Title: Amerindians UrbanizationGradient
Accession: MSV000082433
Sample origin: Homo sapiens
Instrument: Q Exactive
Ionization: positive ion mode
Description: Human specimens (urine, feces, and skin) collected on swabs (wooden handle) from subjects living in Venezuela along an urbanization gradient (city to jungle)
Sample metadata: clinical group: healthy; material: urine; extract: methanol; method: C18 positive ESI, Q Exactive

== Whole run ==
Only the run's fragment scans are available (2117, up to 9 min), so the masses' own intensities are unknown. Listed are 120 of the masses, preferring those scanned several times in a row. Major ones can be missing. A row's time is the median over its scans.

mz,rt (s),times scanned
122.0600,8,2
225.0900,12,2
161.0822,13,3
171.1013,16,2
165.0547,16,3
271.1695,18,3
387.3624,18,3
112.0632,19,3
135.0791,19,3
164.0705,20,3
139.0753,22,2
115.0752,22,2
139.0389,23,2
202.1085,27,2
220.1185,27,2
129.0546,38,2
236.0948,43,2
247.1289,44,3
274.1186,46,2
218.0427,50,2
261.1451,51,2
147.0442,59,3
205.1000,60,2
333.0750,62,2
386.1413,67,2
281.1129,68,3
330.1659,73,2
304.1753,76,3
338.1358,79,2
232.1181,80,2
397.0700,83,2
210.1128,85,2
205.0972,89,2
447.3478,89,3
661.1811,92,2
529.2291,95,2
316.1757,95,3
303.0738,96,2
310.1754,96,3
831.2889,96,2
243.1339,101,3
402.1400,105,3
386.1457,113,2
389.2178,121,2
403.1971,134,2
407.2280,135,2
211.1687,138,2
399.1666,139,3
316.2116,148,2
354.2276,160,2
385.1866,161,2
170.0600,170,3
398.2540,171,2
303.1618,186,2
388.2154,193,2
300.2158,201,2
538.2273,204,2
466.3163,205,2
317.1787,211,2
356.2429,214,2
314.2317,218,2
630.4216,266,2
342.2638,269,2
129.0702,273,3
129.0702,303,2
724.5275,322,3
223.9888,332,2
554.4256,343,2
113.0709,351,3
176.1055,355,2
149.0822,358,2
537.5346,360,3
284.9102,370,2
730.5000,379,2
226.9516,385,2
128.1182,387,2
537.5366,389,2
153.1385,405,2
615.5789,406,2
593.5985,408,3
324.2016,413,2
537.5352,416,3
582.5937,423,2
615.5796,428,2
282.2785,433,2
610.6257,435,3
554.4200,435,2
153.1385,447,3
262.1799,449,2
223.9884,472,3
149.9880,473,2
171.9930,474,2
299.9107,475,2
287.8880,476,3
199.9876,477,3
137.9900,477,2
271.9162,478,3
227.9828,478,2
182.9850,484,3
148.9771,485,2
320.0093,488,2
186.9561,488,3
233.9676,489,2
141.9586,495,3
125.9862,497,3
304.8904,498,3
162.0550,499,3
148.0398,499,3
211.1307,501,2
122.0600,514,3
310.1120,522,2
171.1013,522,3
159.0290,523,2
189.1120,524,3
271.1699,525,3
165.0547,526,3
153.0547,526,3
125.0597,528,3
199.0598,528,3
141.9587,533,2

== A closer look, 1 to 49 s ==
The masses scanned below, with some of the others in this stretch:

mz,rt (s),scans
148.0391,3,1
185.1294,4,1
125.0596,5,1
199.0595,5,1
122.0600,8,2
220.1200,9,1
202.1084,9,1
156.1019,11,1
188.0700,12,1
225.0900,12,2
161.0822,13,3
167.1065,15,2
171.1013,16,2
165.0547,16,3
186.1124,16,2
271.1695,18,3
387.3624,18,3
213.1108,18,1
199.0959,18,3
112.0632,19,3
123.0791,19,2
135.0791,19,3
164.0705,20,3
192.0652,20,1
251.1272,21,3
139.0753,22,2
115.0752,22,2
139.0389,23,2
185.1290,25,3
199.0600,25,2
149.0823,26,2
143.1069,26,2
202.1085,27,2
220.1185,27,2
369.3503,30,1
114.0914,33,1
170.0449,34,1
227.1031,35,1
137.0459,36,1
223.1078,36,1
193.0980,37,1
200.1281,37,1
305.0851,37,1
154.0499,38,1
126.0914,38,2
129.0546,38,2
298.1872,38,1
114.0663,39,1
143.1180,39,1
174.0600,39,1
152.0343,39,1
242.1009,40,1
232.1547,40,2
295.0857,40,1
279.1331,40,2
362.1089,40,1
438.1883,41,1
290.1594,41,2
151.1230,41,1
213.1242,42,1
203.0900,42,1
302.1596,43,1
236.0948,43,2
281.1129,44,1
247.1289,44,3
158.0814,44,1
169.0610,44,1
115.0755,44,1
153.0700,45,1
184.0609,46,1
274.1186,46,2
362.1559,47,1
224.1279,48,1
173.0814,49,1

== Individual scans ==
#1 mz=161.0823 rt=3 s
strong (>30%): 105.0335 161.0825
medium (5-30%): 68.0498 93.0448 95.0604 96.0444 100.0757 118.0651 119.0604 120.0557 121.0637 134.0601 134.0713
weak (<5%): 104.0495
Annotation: Likely formula C8H8N4 ([M+H]+, ion C8H9N4+).

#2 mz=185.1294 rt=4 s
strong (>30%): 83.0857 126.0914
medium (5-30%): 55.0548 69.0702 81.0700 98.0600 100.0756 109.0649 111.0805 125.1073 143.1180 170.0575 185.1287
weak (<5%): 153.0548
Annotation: Likely formula C9H16N2O2 ([M+H]+, ion C9H17N2O2+). Estimated probability 0.81.
Ranked candidates for C9H16N2O2 [M+H]+:
N-[3-(2-oxopyrrolidin-1-yl)propyl]acetamide, CC(=O)NCCCN1CCCC1=O 0.36
other 0.64
Assigned peaks:
m/z 55.0548 C4H7+ loss of C5H10N2O2
m/z 69.0702 C5H9+ loss of C4H8N2O2
m/z 81.0700 C6H9+ loss of C3H8N2O2
m/z 83.0857 C6H11+ loss of C3H6N2O2
m/z 98.0600 C5H8NO+ loss of C4H9NO
m/z 100.0756 C5H10NO+ loss of C4H7NO
m/z 109.0649 C7H9O+ loss of C2H8N2O
m/z 111.0805 C7H11O+ loss of C2H6N2O
m/z 125.1073 C7H13N2+ loss of C2H4O2
m/z 126.0914 C7H12NO+ loss of C2H5NO
m/z 143.1180 C7H15N2O+ loss of C2H2O
m/z 185.1287 precursor

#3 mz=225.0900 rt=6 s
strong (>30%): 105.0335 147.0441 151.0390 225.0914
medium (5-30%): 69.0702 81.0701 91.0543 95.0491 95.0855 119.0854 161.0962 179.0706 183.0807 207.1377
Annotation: Precursor loses C2H2O to 183.0807, C6H6 to 147.0441. Low-mass fragments fit 119.0854 C9H11+, 95.0855 C7H11+, 91.0543 C7H7+, 81.0701 C6H9+, 69.0702 C5H9+.

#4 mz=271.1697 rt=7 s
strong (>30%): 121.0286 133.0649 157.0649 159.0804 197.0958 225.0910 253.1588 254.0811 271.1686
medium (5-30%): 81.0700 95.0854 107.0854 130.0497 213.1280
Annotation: Best ion formula, uncertain: C18H23O2+. Estimated probability 0.79.
Assigned peaks:
m/z 81.0700 C6H9+ loss of C12H14O2
m/z 95.0854 C7H11+ loss of C11H12O2
m/z 107.0854 C8H11+ loss of C10H12O2
m/z 121.0286 C7H5O2+ loss of C11H18
m/z 133.0649 C9H9O+ loss of C9H14O
m/z 157.0649 C11H9O+ loss of C7H14O
m/z 159.0804 C11H11O+ loss of C7H12O
m/z 197.0958 C14H13O+ loss of C4H10O
m/z 213.1280 C15H17O+ loss of C3H6O
m/z 253.1588 C18H21O+ loss of H2O
m/z 271.1686 precursor

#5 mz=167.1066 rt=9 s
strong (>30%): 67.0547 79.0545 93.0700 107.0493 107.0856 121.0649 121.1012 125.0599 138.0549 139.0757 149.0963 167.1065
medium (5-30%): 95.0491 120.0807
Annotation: Precursor loses H2O to 149.0963, CH2O2 to 121.1012, C2H6O to 121.0649, C2H4O2 to 107.0856. Low-mass fragments fit 149.0963 C10H13O+, 125.0599 C7H9O2+, 121.1012 C9H13+, 120.0807 C8H10N+, 107.0856 C8H11+, 93.0700 C7H9+, 79.0545 C6H7+, 67.0547 C5H7+.

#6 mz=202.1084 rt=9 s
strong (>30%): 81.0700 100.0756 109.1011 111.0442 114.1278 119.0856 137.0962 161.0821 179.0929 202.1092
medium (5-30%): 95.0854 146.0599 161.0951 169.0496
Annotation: The ion is C10H12N5+. A better scan would help confirm this.

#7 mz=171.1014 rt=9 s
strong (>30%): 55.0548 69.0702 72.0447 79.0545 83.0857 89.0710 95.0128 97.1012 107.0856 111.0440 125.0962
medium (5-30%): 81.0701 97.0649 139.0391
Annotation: The ion is C9H15O3+. Estimated probability 1.00.
Ranked candidates:
Azelaic acid, O=C(O)CCCCCCCC(=O)O as [M+H-H2O]+ 0.23
3-pentan-3-yloxolane-2,5-dione, CCC(CC)C1CC(=O)OC1=O as [M+H]+ 0.04
other 0.73
Assigned peaks:
m/z 55.0548 C4H7+ loss of C5H8O3
m/z 69.0702 C5H9+ loss of C4H6O3
m/z 79.0545 C6H7+ loss of C3H8O3
m/z 81.0701 C6H9+ loss of C3H6O3
m/z 83.0857 C6H11+ loss of C3H4O3
m/z 97.0649 C6H9O+ loss of C3H6O2
m/z 97.1012 C7H13+ loss of C2H2O3
m/z 107.0856 C8H11+ loss of CH2O2 + H2O
m/z 111.0440 C6H7O2+ loss of C3H8O
m/z 125.0962 C8H13O+ loss of CH2O2

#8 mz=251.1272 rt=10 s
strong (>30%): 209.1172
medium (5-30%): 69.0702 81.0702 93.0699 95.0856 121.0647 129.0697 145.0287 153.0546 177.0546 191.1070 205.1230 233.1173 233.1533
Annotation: Probably not a sample metabolite as such: magnesium adduct ion, MgC14H17N3+. Estimated probability 0.52.

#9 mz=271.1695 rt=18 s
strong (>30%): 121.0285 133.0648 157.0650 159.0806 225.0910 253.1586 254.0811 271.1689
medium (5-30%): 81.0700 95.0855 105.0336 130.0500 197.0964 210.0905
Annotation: Tentatively Estrone, CC12CCC3c4ccc(O)cc4CCC3C1CCC2=O or a related isomer (C18H22O2, [M+H]+). Estimated probability 0.65.
Ranked candidates for C18H22O2 [M+H]+:
Estrone, CC12CCC3c4ccc(O)cc4CCC3C1CCC2=O 0.30
other 0.70
Assigned peaks:
m/z 81.0700 C6H9+ loss of C12H14O2
m/z 95.0855 C7H11+ loss of C11H12O2
m/z 105.0336 C7H5O+ loss of C11H18O
m/z 121.0285 C7H5O2+ loss of C11H18
m/z 133.0648 C9H9O+ loss of C9H14O
m/z 157.0650 C11H9O+ loss of C7H14O
m/z 159.0806 C11H11O+ loss of C7H12O
m/z 197.0964 C14H13O+ loss of C4H10O
m/z 253.1586 C18H21O+ loss of H2O
m/z 271.1689 precursor

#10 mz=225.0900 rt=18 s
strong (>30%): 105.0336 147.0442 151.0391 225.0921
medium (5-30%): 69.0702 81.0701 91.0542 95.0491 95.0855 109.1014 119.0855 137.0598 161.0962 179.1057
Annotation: Precursor loses C6H6 to 147.0442. Low-mass fragments fit 119.0855 C9H11+, 95.0855 C7H11+, 91.0542 C7H7+, 81.0701 C6H9+, 69.0702 C5H9+.

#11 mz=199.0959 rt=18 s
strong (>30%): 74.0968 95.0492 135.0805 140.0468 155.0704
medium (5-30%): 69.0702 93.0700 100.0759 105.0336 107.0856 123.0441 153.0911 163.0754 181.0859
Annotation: Likely formula C10H14O4 ([M+H]+, ion C10H15O4+). Estimated probability 0.79.
Assigned peaks:
m/z 69.0702 C5H9+ loss of C5H6O4
m/z 93.0700 C7H9+ loss of C3H6O4
m/z 95.0492 C6H7O+ loss of C4H8O3
m/z 105.0336 C7H5O+
m/z 107.0856 C8H11+ loss of C2H4O4
m/z 123.0441 C7H7O2+ loss of C3H8O2
m/z 135.0805 C9H11O+ loss of CH2O2 + H2O
m/z 140.0468 C7H8O3+•
m/z 153.0911 C9H13O2+ loss of CH2O2
m/z 155.0704 C8H11O3+ loss of C2H4O
m/z 163.0754 C10H11O2+ loss of 2 H2O
m/z 181.0859 C10H13O3+ loss of H2O

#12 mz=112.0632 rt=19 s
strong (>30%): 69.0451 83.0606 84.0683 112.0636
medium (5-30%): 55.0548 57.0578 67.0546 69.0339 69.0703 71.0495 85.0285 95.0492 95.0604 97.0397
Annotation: Precursor loses CO to 84.0683. Low-mass fragments fit 97.0397 C4H5N2O+, 95.0604 C5H7N2+, 83.0606 C4H7N2+, 71.0495 C4H7O+, 69.0451 C3H5N2+, 69.0339 C4H5O+, 67.0546 C5H7+, 55.0548 C4H7+.

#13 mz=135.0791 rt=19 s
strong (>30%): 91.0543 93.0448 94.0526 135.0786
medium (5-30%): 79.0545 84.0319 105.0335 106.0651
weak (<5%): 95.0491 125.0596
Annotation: Low-mass fragments fit 106.0651 C7H8N+, 93.0448 C5H5N2+, 91.0543 C7H7+, 79.0545 C6H7+.

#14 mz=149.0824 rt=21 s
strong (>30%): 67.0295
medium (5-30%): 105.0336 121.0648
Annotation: Best ion formula, uncertain: C7H9N4+. Another ion of the same compound would help confirm this. Estimated probability 0.56.
Assigned peaks:
m/z 67.0295 C3H3N2+ loss of C4H6N2

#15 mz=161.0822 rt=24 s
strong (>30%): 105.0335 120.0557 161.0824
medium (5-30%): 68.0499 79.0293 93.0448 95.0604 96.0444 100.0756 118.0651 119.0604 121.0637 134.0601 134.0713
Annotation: Best ion formula, uncertain: C8H9N4+.

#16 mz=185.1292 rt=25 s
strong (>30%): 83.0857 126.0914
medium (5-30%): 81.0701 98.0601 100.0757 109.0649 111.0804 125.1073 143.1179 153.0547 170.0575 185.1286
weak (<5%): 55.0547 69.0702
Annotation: Likely formula C9H16N2O2 ([M+H]+, ion C9H17N2O2+). Estimated probability 0.81.
Ranked candidates for C9H16N2O2 [M+H]+:
N-[3-(2-oxopyrrolidin-1-yl)propyl]acetamide, CC(=O)NCCCN1CCCC1=O 0.36
other 0.64
Assigned peaks:
m/z 55.0547 C4H7+ loss of C5H10N2O2
m/z 69.0702 C5H9+ loss of C4H8N2O2
m/z 81.0701 C6H9+ loss of C3H8N2O2
m/z 83.0857 C6H11+ loss of C3H6N2O2
m/z 98.0601 C5H8NO+ loss of C4H9NO
m/z 100.0757 C5H10NO+ loss of C4H7NO
m/z 109.0649 C7H9O+ loss of C2H8N2O
m/z 111.0804 C7H11O+ loss of C2H6N2O
m/z 125.1073 C7H13N2+ loss of C2H4O2
m/z 126.0914 C7H12NO+ loss of C2H5NO
m/z 143.1179 C7H15N2O+ loss of C2H2O
m/z 185.1286 precursor

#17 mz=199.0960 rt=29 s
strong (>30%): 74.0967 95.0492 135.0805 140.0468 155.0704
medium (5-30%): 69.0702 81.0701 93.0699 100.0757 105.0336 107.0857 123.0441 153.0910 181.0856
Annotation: Likely formula C10H14O4 ([M+H]+, ion C10H15O4+). Estimated probability 0.79.
Assigned peaks:
m/z 69.0702 C5H9+ loss of C5H6O4
m/z 81.0701 C6H9+ loss of C4H6O4
m/z 93.0699 C7H9+ loss of C3H6O4
m/z 95.0492 C6H7O+ loss of C4H8O3
m/z 105.0336 C7H5O+
m/z 107.0857 C8H11+ loss of C2H4O4
m/z 123.0441 C7H7O2+ loss of C3H8O2
m/z 135.0805 C9H11O+ loss of CH2O2 + H2O
m/z 140.0468 C7H8O3+•
m/z 153.0910 C9H13O2+ loss of CH2O2
m/z 155.0704 C8H11O3+ loss of C2H4O
m/z 181.0856 C10H13O3+ loss of H2O

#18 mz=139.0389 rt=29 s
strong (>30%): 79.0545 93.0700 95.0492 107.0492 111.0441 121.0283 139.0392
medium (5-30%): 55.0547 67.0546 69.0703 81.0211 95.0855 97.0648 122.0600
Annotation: The ion is C7H7O3+. Estimated probability 0.99.
Assigned peaks:
m/z 55.0547 C4H7+ loss of C3O3
m/z 67.0546 C5H7+ loss of C2O3
m/z 95.0492 C6H7O+ loss of CO2
m/z 111.0441 C6H7O2+ loss of CO
m/z 121.0283 C7H5O2+ loss of H2O
m/z 139.0392 precursor

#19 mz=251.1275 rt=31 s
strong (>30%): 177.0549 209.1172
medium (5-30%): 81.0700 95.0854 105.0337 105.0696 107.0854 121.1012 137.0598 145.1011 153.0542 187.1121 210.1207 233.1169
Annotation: Probably not a sample metabolite as such: magnesium adduct ion, MgC14H17N3+. Estimated probability 0.52.

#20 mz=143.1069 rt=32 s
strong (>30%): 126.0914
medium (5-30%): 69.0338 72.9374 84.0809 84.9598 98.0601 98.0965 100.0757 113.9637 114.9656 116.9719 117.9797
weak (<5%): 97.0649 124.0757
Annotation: Likely formula C8H14O2 ([M+H]+, ion C8H15O2+). Some main peaks are unassigned, so the spectrum may be mixed.

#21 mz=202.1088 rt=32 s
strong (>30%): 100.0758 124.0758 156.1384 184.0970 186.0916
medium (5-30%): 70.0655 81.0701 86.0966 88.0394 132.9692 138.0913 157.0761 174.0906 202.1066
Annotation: Likely formula C9H15NO4 ([M+H]+, ion C9H16NO4+). Estimated probability 0.72.
Assigned peaks:
m/z 70.0655 C4H8N+ loss of C5H8O4
m/z 81.0701 C6H9+ loss of C3H7NO4
m/z 86.0966 C5H12N+ loss of C4H4O4
m/z 88.0394 C3H6NO2+ loss of C6H10O2
m/z 100.0758 C5H10NO+ loss of C4H6O3
m/z 124.0758 C7H10NO+ loss of C2H6O3
m/z 138.0913 C8H12NO+ loss of CH2O2 + H2O
m/z 184.0970 C9H14NO3+ loss of H2O
m/z 202.1066 precursor

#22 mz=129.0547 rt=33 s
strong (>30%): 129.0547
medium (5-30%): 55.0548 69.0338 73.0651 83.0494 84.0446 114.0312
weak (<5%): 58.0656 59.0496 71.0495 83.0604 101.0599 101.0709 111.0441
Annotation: Precursor loses CO to 101.0599, CH2O2 to 83.0494, C2H4O2 to 69.0338, C2H2O3 to 55.0548. Low-mass fragments fit 101.0599 C5H9O2+, 84.0446 C4H6NO+, 83.0604 C4H7N2+, 83.0494 C5H7O+, 73.0651 C4H9O+, 71.0495 C4H7O+, 69.0338 C4H5O+, 59.0496 C3H7O+, 55.0548 C4H7+.

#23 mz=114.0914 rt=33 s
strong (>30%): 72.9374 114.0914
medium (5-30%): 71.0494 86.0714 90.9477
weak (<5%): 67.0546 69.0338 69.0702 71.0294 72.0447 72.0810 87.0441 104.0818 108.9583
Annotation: The ion is C6H12NO+.

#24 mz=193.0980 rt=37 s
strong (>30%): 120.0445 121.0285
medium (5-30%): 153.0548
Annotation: Candidate ion formulas, none certain: C10H13N2O2+, score 0.33.

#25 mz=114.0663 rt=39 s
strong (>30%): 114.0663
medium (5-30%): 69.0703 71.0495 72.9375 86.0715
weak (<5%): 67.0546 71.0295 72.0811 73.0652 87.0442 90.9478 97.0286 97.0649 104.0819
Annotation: Best ion formula, uncertain: C4H8N3O+. A better scan would help confirm this.

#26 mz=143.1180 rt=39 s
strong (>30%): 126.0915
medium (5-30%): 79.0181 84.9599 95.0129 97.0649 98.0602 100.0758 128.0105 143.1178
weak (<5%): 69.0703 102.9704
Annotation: Likely formula C7H14N2O ([M+H]+, ion C7H15N2O+). Estimated probability 0.70.
Assigned peaks:
m/z 69.0703 C5H9+ loss of C2H6N2O
m/z 97.0649 C6H9O+ loss of CH6N2
m/z 98.0602 C5H8NO+ loss of C2H7N
m/z 100.0758 C5H10NO+ loss of C2H5N
m/z 126.0915 C7H12NO+ loss of NH3
m/z 143.1178 precursor

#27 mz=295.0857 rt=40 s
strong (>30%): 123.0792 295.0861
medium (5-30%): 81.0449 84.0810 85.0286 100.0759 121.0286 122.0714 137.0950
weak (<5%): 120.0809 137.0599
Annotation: Best ion formula, uncertain: C12H15N4O3S+. Estimated probability 0.72.
Ranked candidates for C12H14N4O3S [M+H]+:
Cc1ncc(Cn2c(C)c(CC(=O)O)sc2=O)c(N)n1 (in silico) 0.13
other 0.87
Assigned peaks:
m/z 81.0449 C4H5N2+
m/z 84.0810 C5H10N+
m/z 85.0286 C4H5O2+
m/z 100.0759 C5H10NO+ loss of C7H5N3O2S
m/z 120.0809 C8H10N+ loss of C4H5N3O3S
m/z 121.0286 C7H5O2+ loss of C5H10N4OS
m/z 122.0714 C6H8N3+ loss of C6H7NO3S
m/z 123.0792 C6H9N3+•
m/z 137.0599 C8H9O2+ loss of C4H6N4OS
m/z 137.0950 C7H11N3+•
m/z 295.0861 precursor

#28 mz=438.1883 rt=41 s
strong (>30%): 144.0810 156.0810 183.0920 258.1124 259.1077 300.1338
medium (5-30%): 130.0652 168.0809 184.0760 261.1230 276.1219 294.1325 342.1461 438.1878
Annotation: Likely formula C20H27N3O8 ([M+H]+, ion C20H28N3O8+). A better scan would help confirm this. Estimated probability 0.83.
Assigned peaks:
m/z 130.0652 C9H8N+
m/z 144.0810 C10H10N+
m/z 156.0810 C11H10N+
m/z 168.0809 C12H10N+
m/z 183.0920 C12H11N2+
m/z 184.0760 C12H10NO+
m/z 258.1124 C15H16NO3+ loss of C5H12N2O5
m/z 259.1077 C14H15N2O3+ loss of C6H13NO5
m/z 261.1230 C14H17N2O3+ loss of C6H11NO5
m/z 276.1219 C15H18NO4+ loss of C5H10N2O4
m/z 294.1325 C15H20NO5+ loss of C5H8N2O3
m/z 300.1338 C16H18N3O3+ loss of C4H10O5
m/z 342.1461 C18H20N3O4+
m/z 438.1878 precursor

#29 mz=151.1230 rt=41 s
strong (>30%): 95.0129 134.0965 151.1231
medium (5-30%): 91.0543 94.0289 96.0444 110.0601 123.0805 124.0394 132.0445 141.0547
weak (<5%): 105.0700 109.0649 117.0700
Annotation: Best ion formula, uncertain: C9H15N2+.

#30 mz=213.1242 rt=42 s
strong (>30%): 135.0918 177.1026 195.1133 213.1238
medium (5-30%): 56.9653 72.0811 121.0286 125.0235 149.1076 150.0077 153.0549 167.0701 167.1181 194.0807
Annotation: Likely formula C10H16N2O3 ([M+H]+, ion C10H17N2O3+). A better scan would help confirm this. Estimated probability 0.77.
Ranked candidates for C10H16N2O3 [M+H]+:
NCCCCNC(=O)C=CC=CC(=O)O (in silico) 0.06
NCCCCNC(=O)c1ccc(CO)o1 (in silico) 0.04
other 0.90
Assigned peaks:
m/z 72.0811 C4H10N+ loss of C6H7NO3
m/z 121.0286 C7H5O2+
m/z 125.0235 C6H5O3+ loss of C4H12N2
m/z 135.0918 C8H11N2+ loss of C2H6O3
m/z 149.1076 C9H13N2+ loss of CH2O2 + H2O
m/z 153.0549 C8H9O3+ loss of C2H8N2
m/z 167.0701 C9H11O3+ loss of CH6N2
m/z 167.1181 C9H15N2O+ loss of CH2O2
m/z 177.1026 C10H13N2O+ loss of 2 H2O
m/z 195.1133 C10H15N2O2+ loss of H2O
m/z 213.1238 precursor

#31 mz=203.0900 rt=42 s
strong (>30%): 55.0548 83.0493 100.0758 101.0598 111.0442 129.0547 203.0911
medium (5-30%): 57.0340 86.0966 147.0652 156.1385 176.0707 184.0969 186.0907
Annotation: Low-mass fragments fit 83.0493 C5H7O+, 57.0340 C3H5O+, 55.0548 C4H7+.

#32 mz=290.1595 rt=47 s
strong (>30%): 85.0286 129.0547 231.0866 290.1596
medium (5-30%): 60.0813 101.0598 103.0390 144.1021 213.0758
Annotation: Tentatively the lipid CAR 6:1;O2 (C13H23NO6, [M+H]+). Estimated probability 0.74.
Assigned peaks:
m/z 60.0813 C3H10N+
m/z 85.0286 C4H5O2+
m/z 101.0598 C5H9O2+ loss of C8H15NO4
m/z 103.0390 C4H7O3+ loss of C9H17NO3
m/z 129.0547 C6H9O3+ loss of C7H15NO3
m/z 144.1021 C7H14NO2+ loss of C6H10O4
m/z 213.0758 C10H13O5+
m/z 231.0866 C10H15O6+ loss of C3H9N
m/z 290.1596 precursor

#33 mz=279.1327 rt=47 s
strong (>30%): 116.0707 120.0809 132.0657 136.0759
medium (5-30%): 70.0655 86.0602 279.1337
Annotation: [M+H]+ of C14H18N2O4; probably tyrosyl-proline, NC(Cc1ccc(O)cc1)C(=O)N1CCCC1C(=O)O or a near isomer. Estimated probability 0.70.
Ranked candidates for C14H18N2O4 [M+H]+:
tyrosyl-proline, NC(Cc1ccc(O)cc1)C(=O)N1CCCC1C(=O)O 0.32
NC(Cc1ccccc1)C(=O)N1CC(O)CC1C(=O)O 0.12
other 0.56
Assigned peaks:
m/z 70.0655 C4H8N+
m/z 86.0602 C4H8NO+ loss of C10H11NO3
m/z 116.0707 C5H10NO2+ loss of C9H9NO2
m/z 120.0809 C8H10N+ loss of C6H9NO4
m/z 132.0657 C5H10NO3+ loss of C9H9NO
m/z 136.0759 C8H10NO+ loss of C6H9NO3
m/z 279.1337 precursor

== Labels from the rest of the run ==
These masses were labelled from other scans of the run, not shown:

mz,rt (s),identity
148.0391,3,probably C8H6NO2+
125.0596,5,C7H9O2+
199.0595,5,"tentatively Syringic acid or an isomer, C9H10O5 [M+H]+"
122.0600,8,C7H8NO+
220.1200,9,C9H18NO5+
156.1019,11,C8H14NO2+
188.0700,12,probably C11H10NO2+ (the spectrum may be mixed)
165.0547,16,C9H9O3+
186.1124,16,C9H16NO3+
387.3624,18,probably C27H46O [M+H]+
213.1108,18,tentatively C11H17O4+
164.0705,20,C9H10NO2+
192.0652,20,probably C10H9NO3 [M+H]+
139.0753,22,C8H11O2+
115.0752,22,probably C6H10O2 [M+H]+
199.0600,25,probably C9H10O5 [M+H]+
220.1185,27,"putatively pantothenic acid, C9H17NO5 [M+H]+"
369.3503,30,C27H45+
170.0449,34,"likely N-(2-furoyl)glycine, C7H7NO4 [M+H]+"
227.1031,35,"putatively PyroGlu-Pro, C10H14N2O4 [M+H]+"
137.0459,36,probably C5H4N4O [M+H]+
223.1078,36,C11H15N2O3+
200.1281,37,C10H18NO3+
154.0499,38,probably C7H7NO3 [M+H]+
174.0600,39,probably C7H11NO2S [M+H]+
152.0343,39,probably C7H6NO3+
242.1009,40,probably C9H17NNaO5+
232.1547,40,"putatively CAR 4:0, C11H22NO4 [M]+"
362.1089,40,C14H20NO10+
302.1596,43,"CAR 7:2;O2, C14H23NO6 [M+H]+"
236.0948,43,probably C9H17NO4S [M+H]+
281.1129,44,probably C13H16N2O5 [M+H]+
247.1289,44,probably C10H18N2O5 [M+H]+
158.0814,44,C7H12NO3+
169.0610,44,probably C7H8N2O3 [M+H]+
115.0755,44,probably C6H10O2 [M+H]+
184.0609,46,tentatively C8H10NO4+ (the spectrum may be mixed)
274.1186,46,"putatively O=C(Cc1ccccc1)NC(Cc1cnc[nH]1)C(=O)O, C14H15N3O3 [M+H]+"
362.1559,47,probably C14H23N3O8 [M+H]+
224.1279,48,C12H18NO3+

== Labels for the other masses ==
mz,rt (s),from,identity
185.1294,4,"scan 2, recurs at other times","probably C9H16N2O2 [M+H]+ (perhaps background, or a peak's tail)"
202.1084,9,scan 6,probably C10H12N5+
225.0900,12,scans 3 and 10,unassigned
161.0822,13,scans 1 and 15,probably C8H8N4 [M+H]+
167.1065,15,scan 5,unassigned
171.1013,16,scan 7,C9H15O3+
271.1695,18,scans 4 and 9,"tentatively Estrone or an isomer, C18H22O2 [M+H]+"
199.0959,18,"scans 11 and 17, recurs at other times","probably C10H14O4 [M+H]+ (perhaps background, or a peak's tail)"
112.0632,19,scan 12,unassigned
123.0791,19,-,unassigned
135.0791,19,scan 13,unassigned
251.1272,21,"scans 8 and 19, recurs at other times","probably a magnesium adduct ion (perhaps background, or a peak's tail)"
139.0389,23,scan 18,C7H7O3+
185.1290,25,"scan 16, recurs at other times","probably C9H16N2O2 [M+H]+ (perhaps background, or a peak's tail)"
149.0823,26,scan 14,tentatively C7H9N4+
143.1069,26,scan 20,probably C8H14O2 [M+H]+ (the spectrum may be mixed)
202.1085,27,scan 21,probably C9H15NO4 [M+H]+
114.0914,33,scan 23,probably C6H12NO+
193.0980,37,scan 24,unassigned
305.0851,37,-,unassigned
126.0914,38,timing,probably [M+H-NH3]+ of the molecule that gives 143.1180 (C7H14N2O)
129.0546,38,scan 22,unassigned
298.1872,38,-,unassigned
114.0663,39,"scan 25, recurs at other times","tentatively C4H8N3O+ (perhaps background, or a peak's tail)"
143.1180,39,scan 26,probably C7H14N2O [M+H]+
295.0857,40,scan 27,tentatively C12H15N4O3S+
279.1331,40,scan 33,"likely tyrosyl-proline or an isomer, C14H18N2O4 [M+H]+"
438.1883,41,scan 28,probably C20H27N3O8 [M+H]+
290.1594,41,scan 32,"tentatively CAR 6:1;O2, C13H23NO6 [M+H]+"
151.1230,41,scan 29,tentatively C9H15N2+
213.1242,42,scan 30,probably C10H16N2O3 [M+H]+
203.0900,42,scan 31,unassigned
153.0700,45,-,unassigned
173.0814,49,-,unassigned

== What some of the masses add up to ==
- At 39 s, 2 masses probably come from one molecule, C7H14N2O: 143.1180 [M+H]+ and 126.0914 [M+H-NH3]+.